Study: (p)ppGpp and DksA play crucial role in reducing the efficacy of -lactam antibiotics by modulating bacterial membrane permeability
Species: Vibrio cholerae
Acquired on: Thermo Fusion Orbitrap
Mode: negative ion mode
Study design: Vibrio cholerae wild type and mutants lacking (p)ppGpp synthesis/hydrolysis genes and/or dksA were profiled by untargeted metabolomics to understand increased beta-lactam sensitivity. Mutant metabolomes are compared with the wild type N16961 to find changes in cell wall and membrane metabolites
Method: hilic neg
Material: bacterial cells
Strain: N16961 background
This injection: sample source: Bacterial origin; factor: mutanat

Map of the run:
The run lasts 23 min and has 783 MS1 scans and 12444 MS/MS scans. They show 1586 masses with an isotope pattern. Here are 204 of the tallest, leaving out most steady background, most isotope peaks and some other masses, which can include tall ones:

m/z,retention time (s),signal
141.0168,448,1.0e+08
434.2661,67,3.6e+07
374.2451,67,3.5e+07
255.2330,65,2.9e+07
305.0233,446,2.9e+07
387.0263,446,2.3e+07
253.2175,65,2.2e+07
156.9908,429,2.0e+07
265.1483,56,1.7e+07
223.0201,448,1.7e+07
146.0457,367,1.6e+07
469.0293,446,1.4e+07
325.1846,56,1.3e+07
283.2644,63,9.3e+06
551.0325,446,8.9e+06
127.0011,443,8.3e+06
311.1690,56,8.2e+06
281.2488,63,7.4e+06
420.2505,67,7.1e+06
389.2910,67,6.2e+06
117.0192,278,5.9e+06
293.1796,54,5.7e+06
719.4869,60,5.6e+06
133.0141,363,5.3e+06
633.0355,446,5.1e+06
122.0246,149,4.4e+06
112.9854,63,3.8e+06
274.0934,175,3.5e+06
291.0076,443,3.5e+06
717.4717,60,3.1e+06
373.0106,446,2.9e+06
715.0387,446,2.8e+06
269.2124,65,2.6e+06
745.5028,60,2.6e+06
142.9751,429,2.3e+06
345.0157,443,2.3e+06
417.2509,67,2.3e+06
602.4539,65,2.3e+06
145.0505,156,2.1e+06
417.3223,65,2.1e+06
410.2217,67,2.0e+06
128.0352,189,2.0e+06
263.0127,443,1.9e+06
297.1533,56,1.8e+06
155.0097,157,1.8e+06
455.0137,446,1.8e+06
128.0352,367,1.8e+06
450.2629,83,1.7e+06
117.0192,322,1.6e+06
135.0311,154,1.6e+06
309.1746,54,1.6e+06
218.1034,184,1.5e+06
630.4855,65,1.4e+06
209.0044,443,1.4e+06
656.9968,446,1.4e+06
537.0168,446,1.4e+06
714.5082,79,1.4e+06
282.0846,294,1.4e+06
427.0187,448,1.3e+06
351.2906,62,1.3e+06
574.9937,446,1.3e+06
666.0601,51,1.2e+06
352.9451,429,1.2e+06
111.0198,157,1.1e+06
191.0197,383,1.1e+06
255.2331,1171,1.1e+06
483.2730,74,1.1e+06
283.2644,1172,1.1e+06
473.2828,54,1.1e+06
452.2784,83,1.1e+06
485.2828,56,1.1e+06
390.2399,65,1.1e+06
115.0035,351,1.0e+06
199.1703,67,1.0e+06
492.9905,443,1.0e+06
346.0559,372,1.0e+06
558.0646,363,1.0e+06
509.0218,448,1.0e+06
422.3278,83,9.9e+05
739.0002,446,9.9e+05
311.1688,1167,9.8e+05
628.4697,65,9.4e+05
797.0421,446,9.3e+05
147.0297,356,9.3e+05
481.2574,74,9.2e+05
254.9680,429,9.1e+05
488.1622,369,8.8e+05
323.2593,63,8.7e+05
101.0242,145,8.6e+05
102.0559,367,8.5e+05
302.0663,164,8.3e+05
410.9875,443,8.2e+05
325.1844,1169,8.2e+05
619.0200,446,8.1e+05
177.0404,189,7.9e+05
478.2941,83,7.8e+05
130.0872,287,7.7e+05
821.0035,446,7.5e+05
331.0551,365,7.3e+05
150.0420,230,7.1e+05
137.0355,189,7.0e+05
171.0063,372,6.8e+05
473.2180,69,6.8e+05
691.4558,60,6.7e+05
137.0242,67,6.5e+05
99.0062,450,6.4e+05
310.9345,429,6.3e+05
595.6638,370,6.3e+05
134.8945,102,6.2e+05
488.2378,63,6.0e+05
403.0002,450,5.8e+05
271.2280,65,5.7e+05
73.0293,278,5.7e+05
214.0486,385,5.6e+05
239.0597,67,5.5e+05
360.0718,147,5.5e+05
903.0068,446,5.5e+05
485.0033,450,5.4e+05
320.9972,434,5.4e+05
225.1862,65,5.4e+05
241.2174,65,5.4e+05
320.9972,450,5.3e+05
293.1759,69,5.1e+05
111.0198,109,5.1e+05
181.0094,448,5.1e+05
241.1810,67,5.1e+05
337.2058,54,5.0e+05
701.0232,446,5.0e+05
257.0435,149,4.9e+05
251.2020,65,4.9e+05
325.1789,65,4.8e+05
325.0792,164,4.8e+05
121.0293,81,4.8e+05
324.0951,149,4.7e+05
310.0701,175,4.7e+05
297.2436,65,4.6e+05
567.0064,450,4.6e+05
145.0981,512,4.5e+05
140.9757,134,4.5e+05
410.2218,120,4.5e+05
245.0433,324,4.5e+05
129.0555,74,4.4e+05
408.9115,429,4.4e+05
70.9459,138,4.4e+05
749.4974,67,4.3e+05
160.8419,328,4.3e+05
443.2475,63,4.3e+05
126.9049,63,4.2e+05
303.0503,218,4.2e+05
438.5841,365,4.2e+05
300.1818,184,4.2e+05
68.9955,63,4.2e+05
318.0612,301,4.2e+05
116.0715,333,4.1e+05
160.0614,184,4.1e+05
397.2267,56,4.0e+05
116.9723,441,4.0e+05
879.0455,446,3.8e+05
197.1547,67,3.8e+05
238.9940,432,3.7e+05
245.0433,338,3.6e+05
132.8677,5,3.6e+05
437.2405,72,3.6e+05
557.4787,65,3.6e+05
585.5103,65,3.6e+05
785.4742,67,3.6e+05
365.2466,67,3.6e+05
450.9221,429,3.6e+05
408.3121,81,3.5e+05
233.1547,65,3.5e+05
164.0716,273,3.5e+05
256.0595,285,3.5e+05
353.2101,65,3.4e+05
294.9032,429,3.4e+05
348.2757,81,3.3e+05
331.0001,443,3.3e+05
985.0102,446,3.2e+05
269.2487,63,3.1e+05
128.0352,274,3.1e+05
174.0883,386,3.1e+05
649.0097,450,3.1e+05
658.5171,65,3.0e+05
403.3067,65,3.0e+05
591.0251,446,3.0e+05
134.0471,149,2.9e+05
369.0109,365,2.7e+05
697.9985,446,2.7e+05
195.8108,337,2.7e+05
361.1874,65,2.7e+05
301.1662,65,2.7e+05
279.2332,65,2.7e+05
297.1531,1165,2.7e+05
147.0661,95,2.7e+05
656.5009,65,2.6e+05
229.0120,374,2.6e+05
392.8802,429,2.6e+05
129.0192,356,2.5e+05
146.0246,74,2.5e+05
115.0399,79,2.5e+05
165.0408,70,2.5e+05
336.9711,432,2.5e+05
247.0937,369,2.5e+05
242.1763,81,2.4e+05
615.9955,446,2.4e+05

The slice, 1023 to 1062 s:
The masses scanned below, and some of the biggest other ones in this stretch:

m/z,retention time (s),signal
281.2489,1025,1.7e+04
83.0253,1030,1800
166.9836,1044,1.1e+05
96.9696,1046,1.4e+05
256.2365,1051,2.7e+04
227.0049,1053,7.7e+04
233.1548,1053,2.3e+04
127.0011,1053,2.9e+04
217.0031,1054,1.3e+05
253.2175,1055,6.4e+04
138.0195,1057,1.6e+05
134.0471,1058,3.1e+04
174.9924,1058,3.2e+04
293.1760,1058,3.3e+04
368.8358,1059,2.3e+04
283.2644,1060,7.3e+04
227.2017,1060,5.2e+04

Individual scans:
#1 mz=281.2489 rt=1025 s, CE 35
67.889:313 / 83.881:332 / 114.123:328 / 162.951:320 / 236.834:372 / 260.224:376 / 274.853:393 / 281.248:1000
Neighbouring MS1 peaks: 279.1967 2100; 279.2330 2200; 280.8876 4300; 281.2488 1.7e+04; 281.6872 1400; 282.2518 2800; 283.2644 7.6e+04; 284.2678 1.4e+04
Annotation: Best ion formula, uncertain: C18H33O2-. Some main peaks are unassigned, so the spectrum may be mixed.

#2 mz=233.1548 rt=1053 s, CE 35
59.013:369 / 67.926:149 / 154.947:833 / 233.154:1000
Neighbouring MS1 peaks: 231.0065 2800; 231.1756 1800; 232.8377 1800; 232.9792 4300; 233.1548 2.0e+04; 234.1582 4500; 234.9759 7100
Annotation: Best ion formula, uncertain: C15H21O2-.

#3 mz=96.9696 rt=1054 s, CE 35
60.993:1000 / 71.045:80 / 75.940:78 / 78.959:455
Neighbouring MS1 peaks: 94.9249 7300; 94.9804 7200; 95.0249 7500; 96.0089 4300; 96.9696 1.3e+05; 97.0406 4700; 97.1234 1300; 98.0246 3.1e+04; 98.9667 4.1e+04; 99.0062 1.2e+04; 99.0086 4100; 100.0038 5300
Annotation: Ion CH2ClO3-, likely [M-H]- of CH3ClO3; structure open. This scan alone may not settle the call. Estimated probability 0.81.
Peak formulas, by exact mass: 60.993 = CHO3- (loss of HCl); 78.959 = CClO2- (loss of H2O)
Chance of each structure: chloromethanetriol, OC(O)(O)Cl as [M-H]- (0.28); Carbonic acid, O=C(O)O as [M+Cl]- (0.05); dihydroxymethyl hypochlorite, OC(O)OCl as [M-H]- (0.03); other (0.64)

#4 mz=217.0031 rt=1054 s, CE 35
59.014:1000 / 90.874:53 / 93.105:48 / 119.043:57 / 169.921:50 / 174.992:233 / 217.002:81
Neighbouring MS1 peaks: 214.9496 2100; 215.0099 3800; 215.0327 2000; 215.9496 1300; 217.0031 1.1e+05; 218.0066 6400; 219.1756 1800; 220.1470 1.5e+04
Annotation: Losses from the precursor: C2H2O to 174.992. Tentative formulas, best first: C4H11O6P2- 0.15.

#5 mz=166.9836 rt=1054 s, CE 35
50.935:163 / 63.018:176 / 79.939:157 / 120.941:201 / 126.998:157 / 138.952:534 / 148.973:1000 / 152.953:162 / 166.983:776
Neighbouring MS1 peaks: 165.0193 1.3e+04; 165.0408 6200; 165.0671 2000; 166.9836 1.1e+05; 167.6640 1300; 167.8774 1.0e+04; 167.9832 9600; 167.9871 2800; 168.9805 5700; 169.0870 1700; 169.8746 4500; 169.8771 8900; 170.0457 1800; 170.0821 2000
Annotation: Likely inorganic or metal-containing ion. This scan alone may not settle the call. Estimated probability 0.78.

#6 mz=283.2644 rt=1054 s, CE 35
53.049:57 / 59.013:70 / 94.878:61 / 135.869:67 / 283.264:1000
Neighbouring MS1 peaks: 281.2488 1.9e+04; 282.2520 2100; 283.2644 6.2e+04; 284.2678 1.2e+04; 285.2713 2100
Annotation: Ion C18H35O2-, likely [M-H]- of C18H36O2; structure open.

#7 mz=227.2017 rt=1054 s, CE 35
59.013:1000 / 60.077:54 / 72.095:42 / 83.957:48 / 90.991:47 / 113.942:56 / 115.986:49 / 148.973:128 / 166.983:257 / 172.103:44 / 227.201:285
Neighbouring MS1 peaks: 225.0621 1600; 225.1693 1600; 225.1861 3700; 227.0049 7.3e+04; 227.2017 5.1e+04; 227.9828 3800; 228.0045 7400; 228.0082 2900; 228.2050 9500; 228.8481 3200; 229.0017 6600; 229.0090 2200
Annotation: Ion C14H27O2-, likely [M-H]- of C14H28O2; structure open. This scan alone may not settle the call. Estimated probability 0.74. The spectrum may be mixed.
Peak formulas, by exact mass: 59.013 = C2H3O2-; 227.201 = precursor
Chance of each structure for C14H28O2 [M-H]-: Dodecyl acetate, CCCCCCCCCCCCOC(C)=O (0.22); other (0.78)

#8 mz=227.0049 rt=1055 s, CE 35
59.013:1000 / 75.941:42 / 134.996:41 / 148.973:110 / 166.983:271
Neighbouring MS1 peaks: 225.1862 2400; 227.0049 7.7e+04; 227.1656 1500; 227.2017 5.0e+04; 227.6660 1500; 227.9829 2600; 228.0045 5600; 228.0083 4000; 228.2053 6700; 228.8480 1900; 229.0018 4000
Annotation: Losses from the precursor: C2H4O2 to 166.983. Tentative formulas, best first: C8H8N2O2PS- 0.08.

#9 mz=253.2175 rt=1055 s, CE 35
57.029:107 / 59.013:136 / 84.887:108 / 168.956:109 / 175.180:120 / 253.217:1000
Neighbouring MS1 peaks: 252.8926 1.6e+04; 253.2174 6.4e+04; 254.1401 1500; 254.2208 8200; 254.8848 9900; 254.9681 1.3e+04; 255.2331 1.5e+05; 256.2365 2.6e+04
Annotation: Best ion formula, uncertain: C16H29O2-.

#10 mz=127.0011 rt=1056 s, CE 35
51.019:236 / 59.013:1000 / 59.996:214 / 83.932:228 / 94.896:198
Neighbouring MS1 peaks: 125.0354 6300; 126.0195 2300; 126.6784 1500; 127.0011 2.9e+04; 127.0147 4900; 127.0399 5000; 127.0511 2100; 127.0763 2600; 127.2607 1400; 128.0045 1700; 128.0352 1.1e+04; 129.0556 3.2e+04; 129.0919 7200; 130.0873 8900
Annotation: Best ion formula, uncertain: C3H4NaO4-. This ion alone may not settle the call. Estimated probability 0.77.
Peak formulas, by exact mass: 59.013 = C2H3O2- (loss of CHNaO2)

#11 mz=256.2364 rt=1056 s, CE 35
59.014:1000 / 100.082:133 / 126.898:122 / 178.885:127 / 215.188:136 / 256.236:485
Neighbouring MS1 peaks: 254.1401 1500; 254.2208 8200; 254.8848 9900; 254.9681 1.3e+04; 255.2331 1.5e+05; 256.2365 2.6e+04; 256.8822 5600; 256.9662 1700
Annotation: Ion C16H31O2-, likely [M-H]- of C16H32O2; structure open. The selected precursor is its M+1 isotope peak. Estimated probability 0.72.

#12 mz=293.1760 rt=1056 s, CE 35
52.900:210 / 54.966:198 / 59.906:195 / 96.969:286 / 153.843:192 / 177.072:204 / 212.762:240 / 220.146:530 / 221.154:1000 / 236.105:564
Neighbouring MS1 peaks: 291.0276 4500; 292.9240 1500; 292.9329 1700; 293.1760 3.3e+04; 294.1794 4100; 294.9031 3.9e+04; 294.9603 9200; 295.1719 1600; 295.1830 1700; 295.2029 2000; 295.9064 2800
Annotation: Composition C17H25O4-; not identified further. This scan alone may not settle the call. Estimated probability 0.97.
Peak formulas, by exact mass: 220.146 = C14H20O2-•; 221.154 = C14H21O2- (loss of C3H4O2); 236.105 = C13H16O4-•

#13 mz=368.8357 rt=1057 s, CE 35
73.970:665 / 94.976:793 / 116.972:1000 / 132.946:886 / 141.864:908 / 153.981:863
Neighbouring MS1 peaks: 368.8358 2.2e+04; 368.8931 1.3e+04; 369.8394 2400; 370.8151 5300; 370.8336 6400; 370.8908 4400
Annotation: Likely inorganic or metal-containing ion. Estimated probability 0.65.

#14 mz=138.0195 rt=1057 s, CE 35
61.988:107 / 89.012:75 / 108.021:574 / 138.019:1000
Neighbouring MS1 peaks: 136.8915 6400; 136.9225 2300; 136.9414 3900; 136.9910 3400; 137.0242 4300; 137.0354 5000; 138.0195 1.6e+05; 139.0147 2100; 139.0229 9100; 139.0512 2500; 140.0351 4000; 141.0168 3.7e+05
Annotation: Composition C6H4NO3-; not identified further.

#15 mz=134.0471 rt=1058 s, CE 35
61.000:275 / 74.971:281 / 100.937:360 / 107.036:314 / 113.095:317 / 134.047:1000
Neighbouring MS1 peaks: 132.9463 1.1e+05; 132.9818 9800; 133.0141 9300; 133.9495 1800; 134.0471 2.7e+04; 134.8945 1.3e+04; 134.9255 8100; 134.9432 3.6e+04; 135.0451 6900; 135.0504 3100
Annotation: Composition C5H4N5-; not identified further. This scan alone may not settle the call.

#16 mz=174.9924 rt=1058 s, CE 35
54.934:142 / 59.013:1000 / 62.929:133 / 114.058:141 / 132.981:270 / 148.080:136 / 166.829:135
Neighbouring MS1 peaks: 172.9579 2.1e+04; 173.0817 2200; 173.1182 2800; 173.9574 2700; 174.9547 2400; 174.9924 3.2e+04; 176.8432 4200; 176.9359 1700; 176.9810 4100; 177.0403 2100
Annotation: Losses from the precursor: C2H2O to 132.981.

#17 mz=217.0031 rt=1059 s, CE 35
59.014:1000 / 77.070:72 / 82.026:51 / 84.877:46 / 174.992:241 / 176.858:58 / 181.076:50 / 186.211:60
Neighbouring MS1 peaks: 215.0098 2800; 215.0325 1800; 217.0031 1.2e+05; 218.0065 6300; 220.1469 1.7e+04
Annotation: Losses from the precursor: C2H2O to 174.992. Tentative formulas, best first: C4H11O6P2- 0.11.

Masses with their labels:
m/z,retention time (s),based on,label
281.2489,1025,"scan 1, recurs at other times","tentatively C18H33O2- (the spectrum may be mixed) (perhaps background, or a peak's tail)"
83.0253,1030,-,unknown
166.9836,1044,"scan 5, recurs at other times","probably an inorganic or metal-containing ion (perhaps background, or a peak's tail)"
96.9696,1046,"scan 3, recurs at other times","probably CH3ClO3 [M-H]- (perhaps background, or a peak's tail)"
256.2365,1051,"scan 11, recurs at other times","perhaps an isotope peak of C16H31O2- (perhaps background, or a peak's tail)"
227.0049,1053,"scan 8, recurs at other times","unknown (perhaps background, or a peak's tail)"
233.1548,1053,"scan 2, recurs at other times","tentatively C15H21O2- (perhaps background, or a peak's tail)"
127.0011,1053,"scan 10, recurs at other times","tentatively C3H4NaO4- (perhaps background, or a peak's tail)"
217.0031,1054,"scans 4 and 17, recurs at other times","unknown (perhaps background, or a peak's tail)"
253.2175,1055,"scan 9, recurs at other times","tentatively C16H29O2- (perhaps background, or a peak's tail)"
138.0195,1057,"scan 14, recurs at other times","probably C6H4NO3- (perhaps background, or a peak's tail)"
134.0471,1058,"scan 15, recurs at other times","probably C5H4N5- (perhaps background, or a peak's tail)"
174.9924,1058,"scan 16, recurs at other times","unknown (perhaps background, or a peak's tail)"
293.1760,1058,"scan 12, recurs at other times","probably C17H25O4- (perhaps background, or a peak's tail)"
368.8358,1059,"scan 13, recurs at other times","probably an inorganic or metal-containing ion (perhaps background, or a peak's tail)"
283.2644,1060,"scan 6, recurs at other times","probably C18H36O2 [M-H]- (perhaps background, or a peak's tail)"
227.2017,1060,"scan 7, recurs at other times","probably C14H28O2 [M-H]- (the spectrum may be mixed) (perhaps background, or a peak's tail)"